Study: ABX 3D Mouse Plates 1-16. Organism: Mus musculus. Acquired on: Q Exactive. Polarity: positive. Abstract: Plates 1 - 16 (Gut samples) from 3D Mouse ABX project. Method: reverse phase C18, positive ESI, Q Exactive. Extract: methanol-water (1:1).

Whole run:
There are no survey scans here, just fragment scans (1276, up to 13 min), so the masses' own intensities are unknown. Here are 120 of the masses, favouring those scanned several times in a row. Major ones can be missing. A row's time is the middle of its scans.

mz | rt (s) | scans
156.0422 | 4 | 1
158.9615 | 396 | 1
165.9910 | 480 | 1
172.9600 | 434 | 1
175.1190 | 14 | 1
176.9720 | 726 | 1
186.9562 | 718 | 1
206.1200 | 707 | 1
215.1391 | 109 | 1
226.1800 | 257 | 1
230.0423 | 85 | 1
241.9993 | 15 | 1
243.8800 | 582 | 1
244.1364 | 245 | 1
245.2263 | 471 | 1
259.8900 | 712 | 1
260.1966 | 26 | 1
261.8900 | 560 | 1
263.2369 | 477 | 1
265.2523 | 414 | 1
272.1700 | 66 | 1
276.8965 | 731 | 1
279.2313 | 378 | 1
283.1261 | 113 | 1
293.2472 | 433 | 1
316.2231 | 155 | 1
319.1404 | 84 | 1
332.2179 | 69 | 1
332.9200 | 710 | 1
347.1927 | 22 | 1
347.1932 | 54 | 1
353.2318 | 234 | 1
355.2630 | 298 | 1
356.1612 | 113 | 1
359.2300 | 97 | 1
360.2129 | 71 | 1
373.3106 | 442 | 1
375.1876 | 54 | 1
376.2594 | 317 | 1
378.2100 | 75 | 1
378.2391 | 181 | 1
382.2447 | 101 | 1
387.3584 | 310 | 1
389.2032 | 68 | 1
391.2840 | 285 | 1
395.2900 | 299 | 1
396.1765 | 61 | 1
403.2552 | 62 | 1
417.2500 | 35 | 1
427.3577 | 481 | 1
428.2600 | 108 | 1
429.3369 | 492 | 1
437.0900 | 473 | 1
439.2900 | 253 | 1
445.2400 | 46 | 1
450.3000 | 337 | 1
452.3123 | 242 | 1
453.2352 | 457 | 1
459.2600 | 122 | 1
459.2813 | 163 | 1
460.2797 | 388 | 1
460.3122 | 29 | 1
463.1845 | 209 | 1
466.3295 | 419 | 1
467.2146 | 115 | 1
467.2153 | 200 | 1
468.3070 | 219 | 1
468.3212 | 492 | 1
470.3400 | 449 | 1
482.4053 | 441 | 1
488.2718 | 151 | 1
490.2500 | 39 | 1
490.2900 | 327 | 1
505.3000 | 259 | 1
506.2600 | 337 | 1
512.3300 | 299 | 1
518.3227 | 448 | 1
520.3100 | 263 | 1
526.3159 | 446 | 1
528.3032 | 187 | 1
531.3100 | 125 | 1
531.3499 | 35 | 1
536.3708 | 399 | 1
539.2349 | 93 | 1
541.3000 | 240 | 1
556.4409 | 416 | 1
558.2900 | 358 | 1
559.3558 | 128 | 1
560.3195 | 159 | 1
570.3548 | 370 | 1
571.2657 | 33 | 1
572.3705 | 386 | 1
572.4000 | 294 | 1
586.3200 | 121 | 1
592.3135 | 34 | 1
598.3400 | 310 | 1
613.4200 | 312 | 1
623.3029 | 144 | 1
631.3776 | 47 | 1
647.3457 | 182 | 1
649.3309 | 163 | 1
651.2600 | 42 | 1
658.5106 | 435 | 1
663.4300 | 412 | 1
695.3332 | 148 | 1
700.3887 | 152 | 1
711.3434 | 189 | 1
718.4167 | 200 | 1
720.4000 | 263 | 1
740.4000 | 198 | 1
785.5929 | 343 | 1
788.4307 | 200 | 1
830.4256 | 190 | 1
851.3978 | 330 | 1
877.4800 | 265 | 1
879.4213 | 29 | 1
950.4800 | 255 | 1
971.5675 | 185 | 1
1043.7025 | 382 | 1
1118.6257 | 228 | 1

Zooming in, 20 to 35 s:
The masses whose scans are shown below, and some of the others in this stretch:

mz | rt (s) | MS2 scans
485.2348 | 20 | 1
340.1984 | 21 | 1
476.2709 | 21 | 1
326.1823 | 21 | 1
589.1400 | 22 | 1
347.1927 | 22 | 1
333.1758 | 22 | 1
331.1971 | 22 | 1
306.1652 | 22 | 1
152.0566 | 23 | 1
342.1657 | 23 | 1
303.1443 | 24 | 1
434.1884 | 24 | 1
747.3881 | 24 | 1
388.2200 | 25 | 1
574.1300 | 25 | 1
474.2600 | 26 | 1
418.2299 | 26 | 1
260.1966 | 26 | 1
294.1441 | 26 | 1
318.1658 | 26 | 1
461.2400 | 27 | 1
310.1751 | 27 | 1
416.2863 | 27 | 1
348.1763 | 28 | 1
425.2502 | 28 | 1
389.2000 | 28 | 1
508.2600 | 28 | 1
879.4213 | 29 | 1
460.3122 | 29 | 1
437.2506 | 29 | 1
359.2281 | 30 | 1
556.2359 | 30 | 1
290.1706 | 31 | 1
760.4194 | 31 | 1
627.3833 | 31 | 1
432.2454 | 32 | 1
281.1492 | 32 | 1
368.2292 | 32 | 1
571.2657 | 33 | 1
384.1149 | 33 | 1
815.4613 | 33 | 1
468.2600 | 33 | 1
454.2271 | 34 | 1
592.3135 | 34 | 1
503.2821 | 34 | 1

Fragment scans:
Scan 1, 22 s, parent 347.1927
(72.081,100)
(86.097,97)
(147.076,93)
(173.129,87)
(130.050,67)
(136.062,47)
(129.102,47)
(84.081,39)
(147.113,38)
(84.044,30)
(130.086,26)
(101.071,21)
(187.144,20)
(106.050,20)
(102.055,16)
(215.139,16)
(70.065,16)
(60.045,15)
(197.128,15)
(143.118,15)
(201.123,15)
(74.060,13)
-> Likely formula C14H26N4O6 ([M+H]+, ion C14H27N4O6+).
Chance of each structure for C14H26N4O6 [M+H]+: Leu-Ser-Gln, CC(C)CC(N)C(=O)NC(CO)C(=O)NC(CCC(N)=O)C(=O)O: 8%; Ser-Leu-Gln, CC(C)CC(NC(=O)C(N)CO)C(=O)NC(CCC(N)=O)C(=O)O: 6%; other: 86%
Peak formulas, by exact mass: 60.045: C2H6NO+; 70.065: C4H8N+; 72.081: C4H10N+; 74.060: C3H8NO+; 84.044: C4H6NO+; 84.081: C5H10N+; 86.097: C5H12N+; 101.071: C4H9N2O+; 102.055: C4H8NO2+; 106.050: C3H8NO3+; 129.102: C6H13N2O+; 130.050: C5H8NO3+; 130.086: C6H12NO2+; 143.118: C7H15N2O+; 147.076: C5H11N2O3+; 147.113: C6H15N2O2+; 173.129: C8H17N2O2+; 187.144: C9H19N2O2+; 197.128: C10H17N2O2+; 201.123: C9H17N2O3+; 215.139: C10H19N2O3+

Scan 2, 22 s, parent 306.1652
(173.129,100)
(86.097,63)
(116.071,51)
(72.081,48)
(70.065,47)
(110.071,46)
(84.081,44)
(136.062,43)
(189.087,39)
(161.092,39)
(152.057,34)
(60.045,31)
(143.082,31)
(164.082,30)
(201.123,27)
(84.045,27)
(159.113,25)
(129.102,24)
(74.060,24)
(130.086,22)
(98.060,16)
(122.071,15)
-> Tentatively Ser-Thr-Val, CC(C)C(NC(=O)C(NC(=O)C(N)CO)C(C)O)C(=O)O or a related isomer (C12H23N3O6, [M+H]+).
Chance of each structure for C12H23N3O6 [M+H]+: Ser-Thr-Val, CC(C)C(NC(=O)C(NC(=O)C(N)CO)C(C)O)C(=O)O: 36%; other: 64%
Peak formulas, by exact mass: 60.045: C2H6NO+; 70.065: C4H8N+; 72.081: C4H10N+; 74.060: C3H8NO+; 84.045: C4H6NO+; 84.081: C5H10N+; 86.097: C5H12N+; 98.060: C5H8NO+; 110.071: C5H8N3+; 116.071: C5H10NO2+; 122.071: C6H8N3+; 129.102: C6H13N2O+; 130.086: C6H12NO2+; 143.082: C6H11N2O2+; 159.113: C7H15N2O2+; 161.092: C6H13N2O3+; 164.082: C8H10N3O+; 173.129: C8H17N2O2+; 189.087: C7H13N2O4+; 201.123: C9H17N2O3+

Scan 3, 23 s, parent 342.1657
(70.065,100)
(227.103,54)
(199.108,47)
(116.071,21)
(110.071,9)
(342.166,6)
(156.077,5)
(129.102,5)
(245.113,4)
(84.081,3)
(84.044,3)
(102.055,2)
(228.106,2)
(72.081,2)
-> [M+H]+ of C15H23N3O6; probably Pro-Glu-Pro, O=C(O)CCC(NC(=O)C1CCCN1)C(=O)N1CCCC1C(=O)O or a near isomer. Class: Polypeptides.
Peak formulas, by exact mass: 70.065: C4H8N+; 110.071: C5H8N3+; 116.071: C5H10NO2+; 129.102: C6H13N2O+; 156.077: C6H10N3O2+; 199.108: C9H15N2O3+; 227.103: C10H15N2O4+; 245.113: C10H17N2O5+; 342.166: C15H24N3O6+ (precursor)

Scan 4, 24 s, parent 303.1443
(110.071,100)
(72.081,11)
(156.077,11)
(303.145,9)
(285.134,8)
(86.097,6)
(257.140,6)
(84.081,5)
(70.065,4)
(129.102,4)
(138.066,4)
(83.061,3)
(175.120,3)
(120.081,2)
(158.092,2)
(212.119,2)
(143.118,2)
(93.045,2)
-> Tentatively Histidinyl-Phenylalanine, NC(Cc1cnc[nH]1)C(=O)NC(Cc1ccccc1)C(=O)O or a related isomer (C15H18N4O3, [M+H]+).
Chance of each structure for C15H18N4O3 [M+H]+: Histidinyl-Phenylalanine, NC(Cc1cnc[nH]1)C(=O)NC(Cc1ccccc1)C(=O)O: 34%; Phe-his, NC(Cc1ccccc1)C(=O)NC(Cc1cnc[nH]1)C(=O)O: 5%; other: 61%
Peak formulas, by exact mass: 70.065: C4H8N+; 72.081: C4H10N+; 84.081: C5H10N+; 86.097: C5H12N+; 110.071: C5H8N3+; 156.077: C6H10N3O2+; 257.140: C14H17N4O+; 285.134: C15H17N4O2+; 303.145: C15H19N4O3+ (precursor)

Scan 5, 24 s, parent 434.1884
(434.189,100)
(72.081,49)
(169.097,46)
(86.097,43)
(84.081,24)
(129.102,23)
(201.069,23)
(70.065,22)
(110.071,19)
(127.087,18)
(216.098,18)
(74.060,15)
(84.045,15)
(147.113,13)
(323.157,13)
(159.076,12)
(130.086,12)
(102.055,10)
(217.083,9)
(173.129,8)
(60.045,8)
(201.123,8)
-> Tentative composition C16H28N5O9+. This ion alone may not settle the call.
Peak formulas, by exact mass: 60.045: C2H6NO+; 70.065: C4H8N+; 72.081: C4H10N+; 74.060: C3H8NO+; 84.045: C4H6NO+; 84.081: C5H10N+; 86.097: C5H12N+; 102.055: C4H8NO2+; 110.071: C5H8N3+; 127.087: C6H11N2O+; 129.102: C6H13N2O+; 130.086: C6H12NO2+; 147.113: C6H15N2O2+; 159.076: C6H11N2O3+; 169.097: C8H13N2O2+; 173.129: C8H17N2O2+; 201.123: C9H17N2O3+; 216.098: C8H14N3O4+; 217.083: C8H13N2O5+; 323.157: C11H23N4O7+; 434.189: C16H28N5O9+ (precursor)

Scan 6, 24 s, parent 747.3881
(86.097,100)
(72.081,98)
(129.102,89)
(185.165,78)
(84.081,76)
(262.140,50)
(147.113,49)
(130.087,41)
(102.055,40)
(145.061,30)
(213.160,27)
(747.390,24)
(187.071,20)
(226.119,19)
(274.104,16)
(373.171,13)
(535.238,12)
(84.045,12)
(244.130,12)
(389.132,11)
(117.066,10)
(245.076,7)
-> Tentatively CC(C)CC(NC(=O)C(N)C(C)C)C(=O)NC(CO)C(=O)NCC(=O)NC(CCC(=O)O)C(=O)NC(CC(=O)O)C(=O)NC(CCCCN)C(=O)O or a related isomer (C31H54N8O13, [M+H]+).
Chance of each structure for C31H54N8O13 [M+H]+: CC(C)CC(NC(=O)C(N)C(C)C)C(=O)NC(CO)C(=O)NCC(=O)NC(CCC(=O)O)C(=O)NC(CC(=O)O)C(=O)NC(CCCCN)C(=O)O: 33%; other: 67%
Peak formulas, by exact mass: 72.081: C4H10N+; 84.045: C4H6NO+; 84.081: C5H10N+; 86.097: C5H12N+; 102.055: C4H8NO2+; 117.066: C4H9N2O2+; 129.102: C6H13N2O+; 130.087: C6H12NO2+; 145.061: C5H9N2O3+; 147.113: C6H15N2O2+; 185.165: C10H21N2O+; 187.071: C7H11N2O4+; 213.160: C11H21N2O2+; 226.119: C10H16N3O3+; 245.076: C9H13N2O6+; 262.140: C10H20N3O5+; 747.390: C31H55N8O13+ (precursor)

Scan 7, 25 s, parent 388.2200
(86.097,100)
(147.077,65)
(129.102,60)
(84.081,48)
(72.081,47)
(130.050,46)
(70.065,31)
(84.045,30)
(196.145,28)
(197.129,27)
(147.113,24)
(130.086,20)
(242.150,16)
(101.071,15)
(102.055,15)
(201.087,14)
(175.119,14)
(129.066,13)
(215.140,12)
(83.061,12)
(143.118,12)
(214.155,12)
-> Tentatively Gln-Leu-Gln, CC(C)CC(NC(=O)C(N)CCC(N)=O)C(=O)NC(CCC(N)=O)C(=O)O or a related isomer (C16H29N5O6, [M+H]+). Class: Polypeptides.
Chance of each structure for C16H29N5O6 [M+H]+: Gln-Leu-Gln, CC(C)CC(NC(=O)C(N)CCC(N)=O)C(=O)NC(CCC(N)=O)C(=O)O: 15%; other: 85%
Peak formulas, by exact mass: 70.065: C4H8N+; 72.081: C4H10N+; 83.061: C4H7N2+; 84.045: C4H6NO+; 84.081: C5H10N+; 86.097: C5H12N+; 101.071: C4H9N2O+; 102.055: C4H8NO2+; 129.066: C5H9N2O2+; 129.102: C6H13N2O+; 130.050: C5H8NO3+; 130.086: C6H12NO2+; 143.118: C7H15N2O+; 147.077: C5H11N2O3+; 147.113: C6H15N2O2+; 175.119: C6H15N4O2+; 196.145: C10H18N3O+; 197.129: C10H17N2O2+; 201.087: C8H13N2O4+; 214.155: C10H20N3O2+; 215.140: C10H19N2O3+; 242.150: C11H20N3O3+

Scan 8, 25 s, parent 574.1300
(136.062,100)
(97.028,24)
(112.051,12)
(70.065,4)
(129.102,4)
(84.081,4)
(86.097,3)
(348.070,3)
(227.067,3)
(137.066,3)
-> Likely formula C19H24N7O12P ([M+H]+, ion C19H25N7O12P+).
Chance of each structure for C19H24N7O12P [M+H]+: Nc1ncnc2c1ncn2C1OC(CO)C(OP(=O)(O)OCC2OC(n3ccc(=O)[nH]c3=O)C(O)C2O)C1O: 25%; Uridylyladenosine, Nc1ncnc2c1ncn2C1OC(COP(=O)(O)OC2C(CO)OC(n3ccc(=O)[nH]c3=O)C2O)C(O)C1O: 17%; other: 58%
Peak formulas, by exact mass: 70.065: C4H8N+; 97.028: C5H5O2+; 112.051: C4H6N3O+; 129.102: C6H13N2O+; 136.062: C5H6N5+

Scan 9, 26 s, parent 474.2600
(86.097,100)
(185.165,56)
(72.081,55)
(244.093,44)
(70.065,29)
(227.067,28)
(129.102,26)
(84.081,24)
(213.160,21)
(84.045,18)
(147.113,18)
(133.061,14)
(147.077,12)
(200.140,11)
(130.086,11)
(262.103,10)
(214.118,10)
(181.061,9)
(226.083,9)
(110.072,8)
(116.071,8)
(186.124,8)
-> Likely formula C25H35N3O6 ([M+H]+, ion C25H36N3O6+). A better scan would help confirm this.
Chance of each structure for C25H35N3O6 [M+H]+: CC(C)N(CC(O)COc1ccc(CC(N)=O)cc1)CC(O)COc1ccc(CC(N)=O)cc1: 28%; other: 72%
Peak formulas, by exact mass: 70.065: C4H8N+; 72.081: C4H10N+; 84.045: C4H6NO+; 84.081: C5H10N+; 86.097: C5H12N+; 110.072: C5H8N3+; 116.071: C5H10NO2+; 129.102: C6H13N2O+; 130.086: C6H12NO2+; 133.061: C4H9N2O3+; 147.077: C5H11N2O3+; 147.113: C6H15N2O2+; 181.061: C8H9N2O3+; 185.165: C10H21N2O+; 186.124: C8H16N3O2+; 200.140: C9H18N3O2+; 213.160: C11H21N2O2+; 214.118: C9H16N3O3+; 226.083: C9H12N3O4+; 227.067: C9H11N2O5+; 244.093: C9H14N3O5+; 262.103: C9H16N3O6+

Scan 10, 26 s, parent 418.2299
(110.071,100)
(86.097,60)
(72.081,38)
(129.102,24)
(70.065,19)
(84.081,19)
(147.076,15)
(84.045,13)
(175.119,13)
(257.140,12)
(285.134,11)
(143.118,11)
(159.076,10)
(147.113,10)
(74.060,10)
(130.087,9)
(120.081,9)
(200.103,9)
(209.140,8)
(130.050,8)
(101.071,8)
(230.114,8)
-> Tentative composition C17H32N5O7+. A better scan would help confirm this.
Peak formulas, by exact mass: 70.065: C4H8N+; 72.081: C4H10N+; 74.060: C3H8NO+; 84.045: C4H6NO+; 84.081: C5H10N+; 86.097: C5H12N+; 101.071: C4H9N2O+; 110.071: C5H8N3+; 120.081: C8H10N+; 129.102: C6H13N2O+; 130.050: C5H8NO3+; 130.087: C6H12NO2+; 143.118: C7H15N2O+; 147.076: C5H11N2O3+; 147.113: C6H15N2O2+; 159.076: C6H11N2O3+; 175.119: C6H15N4O2+; 200.103: C8H14N3O3+; 209.140: C10H17N4O+; 230.114: C9H16N3O4+; 257.140: C14H17N4O+

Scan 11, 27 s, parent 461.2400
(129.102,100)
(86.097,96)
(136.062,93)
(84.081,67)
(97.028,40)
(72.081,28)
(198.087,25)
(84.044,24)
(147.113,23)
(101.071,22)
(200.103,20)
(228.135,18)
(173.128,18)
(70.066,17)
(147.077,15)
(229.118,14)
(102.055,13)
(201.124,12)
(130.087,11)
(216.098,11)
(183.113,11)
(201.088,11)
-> Low-mass fragments fit 173.128 C8H17N2O2+, 147.113 C6H15N2O2+, 147.077 C5H11N2O3+, 136.062 C5H6N5+, 130.087 C6H12NO2+, 129.102 C6H13N2O+, 102.055 C4H8NO2+, 101.071 C4H9N2O+, 97.028 C5H5O2+, 86.097 C5H12N+, 84.081 C5H10N+, 84.044 C4H6NO+, 72.081 C4H10N+, 70.066 C4H8N+. Often a marker: 136.062 (protonated adenine), 86.097 (leucine or isoleucine immonium), 84.081 (lysine or pipecolate immonium); isomers are possible.

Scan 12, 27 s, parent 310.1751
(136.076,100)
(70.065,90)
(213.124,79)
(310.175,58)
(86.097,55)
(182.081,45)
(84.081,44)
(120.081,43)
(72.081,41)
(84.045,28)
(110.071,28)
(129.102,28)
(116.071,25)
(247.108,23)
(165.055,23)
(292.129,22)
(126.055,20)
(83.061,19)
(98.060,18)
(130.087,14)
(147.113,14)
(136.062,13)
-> [M+H]+ of C15H23N3O4; probably Pro-Pro-Pro, O=C(O)C1CCCN1C(=O)C1CCCN1C(=O)C1CCCN1 or a near isomer. Class: Polypeptides.
Peak formulas, by exact mass: 70.065: C4H8N+; 72.081: C4H10N+; 83.061: C4H7N2+; 84.045: C4H6NO+; 84.081: C5H10N+; 86.097: C5H12N+; 98.060: C5H8NO+; 110.071: C5H8N3+; 116.071: C5H10NO2+; 120.081: C8H10N+; 126.055: C6H8NO2+; 129.102: C6H13N2O+; 130.087: C6H12NO2+; 136.076: C8H10NO+; 147.113: C6H15N2O2+; 165.055: C9H9O3+; 182.081: C9H12NO3+; 213.124: C10H17N2O3+; 247.108: C13H15N2O3+; 310.175: C15H24N3O4+ (precursor)

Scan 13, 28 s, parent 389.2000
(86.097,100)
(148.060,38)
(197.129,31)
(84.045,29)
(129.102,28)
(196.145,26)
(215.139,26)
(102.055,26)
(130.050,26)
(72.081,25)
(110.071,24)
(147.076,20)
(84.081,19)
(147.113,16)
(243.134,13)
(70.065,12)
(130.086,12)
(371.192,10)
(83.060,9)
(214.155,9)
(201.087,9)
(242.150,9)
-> Low-mass fragments fit 147.113 C6H15N2O2+, 147.076 C5H11N2O3+, 130.086 C6H12NO2+, 130.050 C5H8NO3+, 129.102 C6H13N2O+, 110.071 C5H8N3+, 102.055 C4H8NO2+, 86.097 C5H12N+, 84.081 C5H10N+, 84.045 C4H6NO+, 83.060 C4H7N2+, 72.081 C4H10N+, 70.065 C4H8N+. Often a marker: 110.071 (histidine immonium), 86.097 (leucine or isoleucine immonium), 84.081 (lysine or pipecolate immonium); isomers are possible. Candidate ion formulas, none certain: C14H30N4NaO7+ 0.19.

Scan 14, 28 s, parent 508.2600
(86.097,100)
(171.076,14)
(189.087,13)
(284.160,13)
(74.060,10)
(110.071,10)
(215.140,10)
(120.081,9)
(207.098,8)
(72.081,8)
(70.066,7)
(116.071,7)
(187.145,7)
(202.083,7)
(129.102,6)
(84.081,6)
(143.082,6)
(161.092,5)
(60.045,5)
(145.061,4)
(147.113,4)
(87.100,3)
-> Likely formula C20H37N5O10 ([M+H]+, ion C20H38N5O10+).
Peak formulas, by exact mass: 60.045: C2H6NO+; 70.066: C4H8N+; 72.081: C4H10N+; 74.060: C3H8NO+; 84.081: C5H10N+; 86.097: C5H12N+; 110.071: C5H8N3+; 116.071: C5H10NO2+; 120.081: C8H10N+; 129.102: C6H13N2O+; 143.082: C6H11N2O2+; 145.061: C5H9N2O3+; 147.113: C6H15N2O2+; 161.092: C6H13N2O3+; 171.076: C7H11N2O3+; 187.145: C9H19N2O2+; 189.087: C7H13N2O4+; 202.083: C7H12N3O4+; 207.098: C7H15N2O5+; 215.140: C10H19N2O3+; 284.160: C13H22N3O4+

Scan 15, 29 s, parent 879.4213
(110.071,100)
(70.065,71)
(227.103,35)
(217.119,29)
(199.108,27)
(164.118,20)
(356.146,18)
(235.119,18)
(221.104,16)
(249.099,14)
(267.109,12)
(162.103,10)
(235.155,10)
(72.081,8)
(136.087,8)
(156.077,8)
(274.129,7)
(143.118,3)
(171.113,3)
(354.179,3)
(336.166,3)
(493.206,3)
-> Tentative composition C38H59N10O14+.
Peak formulas, by exact mass: 70.065: C4H8N+; 72.081: C4H10N+; 110.071: C5H8N3+; 136.087: C7H10N3+; 156.077: C6H10N3O2+; 162.103: C9H12N3+; 164.118: C9H14N3+; 199.108: C9H15N2O3+; 217.119: C9H17N2O4+; 221.104: C10H13N4O2+; 227.103: C10H15N2O4+; 235.119: C11H15N4O2+; 249.099: C11H13N4O3+; 267.109: C11H15N4O4+; 274.129: C12H20NO6+

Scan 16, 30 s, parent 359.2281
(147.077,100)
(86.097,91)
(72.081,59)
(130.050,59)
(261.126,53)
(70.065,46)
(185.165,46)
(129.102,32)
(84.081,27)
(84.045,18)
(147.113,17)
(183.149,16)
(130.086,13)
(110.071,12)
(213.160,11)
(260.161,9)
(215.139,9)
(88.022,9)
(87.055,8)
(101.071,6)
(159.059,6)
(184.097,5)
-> Tentatively Leu-Val-Gln, CC(C)CC(N)C(=O)NC(C(=O)NC(CCC(N)=O)C(=O)O)C(C)C or a related isomer (C16H30N4O5, [M+H]+).
Peak formulas, by exact mass: 70.065: C4H8N+; 72.081: C4H10N+; 84.045: C4H6NO+; 84.081: C5H10N+; 86.097: C5H12N+; 87.055: C3H7N2O+; 101.071: C4H9N2O+; 110.071: C5H8N3+; 129.102: C6H13N2O+; 130.050: C5H8NO3+; 130.086: C6H12NO2+; 147.077: C5H11N2O3+; 147.113: C6H15N2O2+; 183.149: C10H19N2O+; 184.097: C9H14NO3+; 185.165: C10H21N2O+; 213.160: C11H21N2O2+; 215.139: C10H19N2O3+; 260.161: C11H22N3O4+

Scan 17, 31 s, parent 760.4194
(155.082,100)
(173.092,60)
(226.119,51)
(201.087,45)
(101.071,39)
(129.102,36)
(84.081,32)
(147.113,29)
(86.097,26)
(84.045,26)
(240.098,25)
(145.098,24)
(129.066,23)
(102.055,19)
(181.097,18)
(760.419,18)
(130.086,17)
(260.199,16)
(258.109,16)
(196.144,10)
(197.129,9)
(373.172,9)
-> Likely formula C32H57N9O12 ([M+H]+, ion C32H58N9O12+).
Peak formulas, by exact mass: 84.045: C4H6NO+; 84.081: C5H10N+; 86.097: C5H12N+; 101.071: C4H9N2O+; 102.055: C4H8NO2+; 129.066: C5H9N2O2+; 129.102: C6H13N2O+; 130.086: C6H12NO2+; 145.098: C6H13N2O2+; 147.113: C6H15N2O2+; 155.082: C7H11N2O2+; 173.092: C7H13N2O3+; 181.097: C9H13N2O2+; 196.144: C10H18N3O+; 197.129: C10H17N2O2+; 201.087: C8H13N2O4+; 226.119: C10H16N3O3+; 240.098: C10H14N3O4+; 258.109: C10H16N3O5+; 760.419: C32H58N9O12+ (precursor)

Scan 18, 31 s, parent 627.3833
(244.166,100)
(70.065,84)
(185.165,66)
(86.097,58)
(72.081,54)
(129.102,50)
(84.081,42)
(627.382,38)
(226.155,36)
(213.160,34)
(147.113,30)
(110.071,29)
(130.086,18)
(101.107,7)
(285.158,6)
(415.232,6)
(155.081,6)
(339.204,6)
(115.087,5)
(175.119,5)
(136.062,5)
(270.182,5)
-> Likely formula C28H50N8O8 ([M+H]+, ion C28H51N8O8+).
Peak formulas, by exact mass: 70.065: C4H8N+; 72.081: C4H10N+; 84.081: C5H10N+; 86.097: C5H12N+; 101.107: C5H13N2+; 110.071: C5H8N3+; 115.087: C5H11N2O+; 129.102: C6H13N2O+; 130.086: C6H12NO2+; 136.062: C5H6N5+; 147.113: C6H15N2O2+; 155.081: C7H11N2O2+; 175.119: C6H15N4O2+; 185.165: C10H21N2O+; 213.160: C11H21N2O2+; 226.155: C11H20N3O2+; 244.166: C11H22N3O3+; 270.182: C13H24N3O3+; 285.158: C13H17N8+; 627.382: C28H51N8O8+ (precursor)

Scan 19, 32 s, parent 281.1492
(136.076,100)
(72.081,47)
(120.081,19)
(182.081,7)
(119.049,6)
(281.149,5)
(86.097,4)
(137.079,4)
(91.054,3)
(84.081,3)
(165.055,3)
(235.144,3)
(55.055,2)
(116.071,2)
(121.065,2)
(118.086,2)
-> Tentatively Val-Tyr, CC(C)C(N)C(=O)NC(Cc1ccc(O)cc1)C(=O)O or a related isomer (C14H20N2O4, [M+H]+).
Chance of each structure for C14H20N2O4 [M+H]+: Val-Tyr, CC(C)C(N)C(=O)NC(Cc1ccc(O)cc1)C(=O)O: 22%; Tyrosyl-Valine, CC(C)C(NC(=O)C(N)Cc1ccc(O)cc1)C(=O)O: 5%; other: 73%
Peak formulas, by exact mass: 72.081: C4H10N+; 119.049: C8H7O+; 120.081: C8H10N+; 136.076: C8H10NO+; 182.081: C9H12NO3+; 281.149: C14H21N2O4+ (precursor)

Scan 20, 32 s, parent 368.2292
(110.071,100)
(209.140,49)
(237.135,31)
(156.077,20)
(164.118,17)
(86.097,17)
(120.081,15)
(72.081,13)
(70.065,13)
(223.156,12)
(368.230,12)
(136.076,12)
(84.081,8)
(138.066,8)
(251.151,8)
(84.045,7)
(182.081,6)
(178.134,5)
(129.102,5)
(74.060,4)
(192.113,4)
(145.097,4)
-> Likely formula C17H29N5O4 ([M+H]+, ion C17H30N5O4+).
Chance of each structure for C17H29N5O4 [M+H]+: CCC(C)C(NC(=O)C(NC(=O)C(N)Cc1cnc[nH]1)C(C)C)C(=O)O: 17%; CC(C)CC(NC(=O)C(NC(=O)C(N)Cc1cnc[nH]1)C(C)C)C(=O)O: 6%; other: 77%
Peak formulas, by exact mass: 70.065: C4H8N+; 72.081: C4H10N+; 74.060: C3H8NO+; 84.045: C4H6NO+; 84.081: C5H10N+; 86.097: C5H12N+; 110.071: C5H8N3+; 120.081: C8H10N+; 129.102: C6H13N2O+; 136.076: C8H10NO+; 138.066: C6H8N3O+; 156.077: C6H10N3O2+; 164.118: C9H14N3+; 178.134: C10H16N3+; 182.081: C9H12NO3+; 209.140: C10H17N4O+; 223.156: C11H19N4O+; 237.135: C11H17N4O2+; 251.151: C12H19N4O2+; 368.230: C17H30N5O4+ (precursor)

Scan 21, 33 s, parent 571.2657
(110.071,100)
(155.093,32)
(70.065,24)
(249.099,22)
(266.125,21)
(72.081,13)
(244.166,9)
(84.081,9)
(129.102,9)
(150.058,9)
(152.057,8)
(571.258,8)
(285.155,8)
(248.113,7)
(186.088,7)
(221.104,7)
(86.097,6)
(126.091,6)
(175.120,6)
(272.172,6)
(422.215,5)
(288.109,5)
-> [M+H]+ of C23H38N8O7S; probably CSCCC(NC(=O)C(NC(=O)CNC(=O)C(CCC(N)=O)NC(=O)C(N)Cc1cnc[nH]1)C(C)C)C(=O)O or a near isomer. Class: Polypeptides.
Peak formulas, by exact mass: 70.065: C4H8N+; 72.081: C4H10N+; 84.081: C5H10N+; 86.097: C5H12N+; 110.071: C5H8N3+; 126.091: C7H12NO+; 129.102: C6H13N2O+; 150.058: C5H12NO2S+; 152.057: C5H6N5O+; 155.093: C6H11N4O+; 175.120: C6H15N4O2+; 186.088: C7H12N3O3+; 221.104: C10H13N4O2+; 244.166: C11H22N3O3+; 249.099: C11H13N4O3+; 272.172: C11H22N5O3+; 422.215: C18H28N7O5+

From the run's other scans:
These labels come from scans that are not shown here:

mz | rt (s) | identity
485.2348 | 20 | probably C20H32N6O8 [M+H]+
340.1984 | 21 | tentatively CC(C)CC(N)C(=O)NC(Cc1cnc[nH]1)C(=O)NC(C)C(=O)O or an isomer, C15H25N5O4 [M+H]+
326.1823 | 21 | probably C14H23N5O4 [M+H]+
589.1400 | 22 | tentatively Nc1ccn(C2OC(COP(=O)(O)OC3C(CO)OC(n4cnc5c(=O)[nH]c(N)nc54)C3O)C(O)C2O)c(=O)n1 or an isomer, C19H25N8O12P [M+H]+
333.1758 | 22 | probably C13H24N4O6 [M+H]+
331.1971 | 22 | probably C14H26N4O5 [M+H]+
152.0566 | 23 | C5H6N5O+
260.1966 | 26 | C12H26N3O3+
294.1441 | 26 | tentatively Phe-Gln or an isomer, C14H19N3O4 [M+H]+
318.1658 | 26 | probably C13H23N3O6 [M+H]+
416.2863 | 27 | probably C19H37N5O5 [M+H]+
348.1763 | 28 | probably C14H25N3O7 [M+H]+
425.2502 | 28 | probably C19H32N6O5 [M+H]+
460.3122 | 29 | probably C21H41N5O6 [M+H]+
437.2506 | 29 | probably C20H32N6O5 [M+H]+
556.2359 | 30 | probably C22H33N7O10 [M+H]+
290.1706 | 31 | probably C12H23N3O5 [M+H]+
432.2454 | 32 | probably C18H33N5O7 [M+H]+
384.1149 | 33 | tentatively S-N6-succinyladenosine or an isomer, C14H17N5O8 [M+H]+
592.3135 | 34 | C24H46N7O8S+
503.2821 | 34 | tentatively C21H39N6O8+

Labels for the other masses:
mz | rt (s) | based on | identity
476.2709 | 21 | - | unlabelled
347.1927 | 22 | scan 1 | probably C14H26N4O6 [M+H]+
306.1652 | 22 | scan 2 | tentatively Ser-Thr-Val or an isomer, C12H23N3O6 [M+H]+
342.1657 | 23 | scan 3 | likely Pro-Glu-Pro or an isomer, C15H23N3O6 [M+H]+
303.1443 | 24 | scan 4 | tentatively Histidinyl-Phenylalanine or an isomer, C15H18N4O3 [M+H]+
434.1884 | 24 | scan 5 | tentatively C16H28N5O9+
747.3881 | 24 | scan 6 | tentatively CC(C)CC(NC(=O)C(N)C(C)C)C(=O)NC(CO)C(=O)NCC(=O)NC(CCC(=O)O)C(=O)NC(CC(=O)O)C(=O)NC(CCCCN)C(=O)O or an isomer, C31H54N8O13 [M+H]+
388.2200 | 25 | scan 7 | tentatively Gln-Leu-Gln or an isomer, C16H29N5O6 [M+H]+
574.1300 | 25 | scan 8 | probably C19H24N7O12P [M+H]+
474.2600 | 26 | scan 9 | probably C25H35N3O6 [M+H]+
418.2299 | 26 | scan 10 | tentatively C17H32N5O7+
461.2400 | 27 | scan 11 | unlabelled
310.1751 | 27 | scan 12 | likely Pro-Pro-Pro or an isomer, C15H23N3O4 [M+H]+
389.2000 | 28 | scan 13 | unlabelled
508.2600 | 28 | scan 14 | probably C20H37N5O10 [M+H]+
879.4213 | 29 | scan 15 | tentatively C38H59N10O14+
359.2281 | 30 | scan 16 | tentatively Leu-Val-Gln or an isomer, C16H30N4O5 [M+H]+
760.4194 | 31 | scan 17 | probably C32H57N9O12 [M+H]+
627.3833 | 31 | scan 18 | probably C28H50N8O8 [M+H]+
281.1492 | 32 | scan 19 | tentatively Val-Tyr or an isomer, C14H20N2O4 [M+H]+
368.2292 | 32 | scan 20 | probably C17H29N5O4 [M+H]+
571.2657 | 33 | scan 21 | likely CSCCC(NC(=O)C(NC(=O)CNC(=O)C(CCC(N)=O)NC(=O)C(N)Cc1cnc[nH]1)C(C)C)C(=O)O or an isomer, C23H38N8O7S [M+H]+
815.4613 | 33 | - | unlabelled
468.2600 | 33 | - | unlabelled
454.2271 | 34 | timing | probably [M+Na]+ of the molecule that gives 432.2454 (C18H33N5O7)

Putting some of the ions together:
- At 32 s, 2 masses probably come from one molecule, C18H33N5O7: 432.2454 [M+H]+ and 454.2271 [M+Na]+.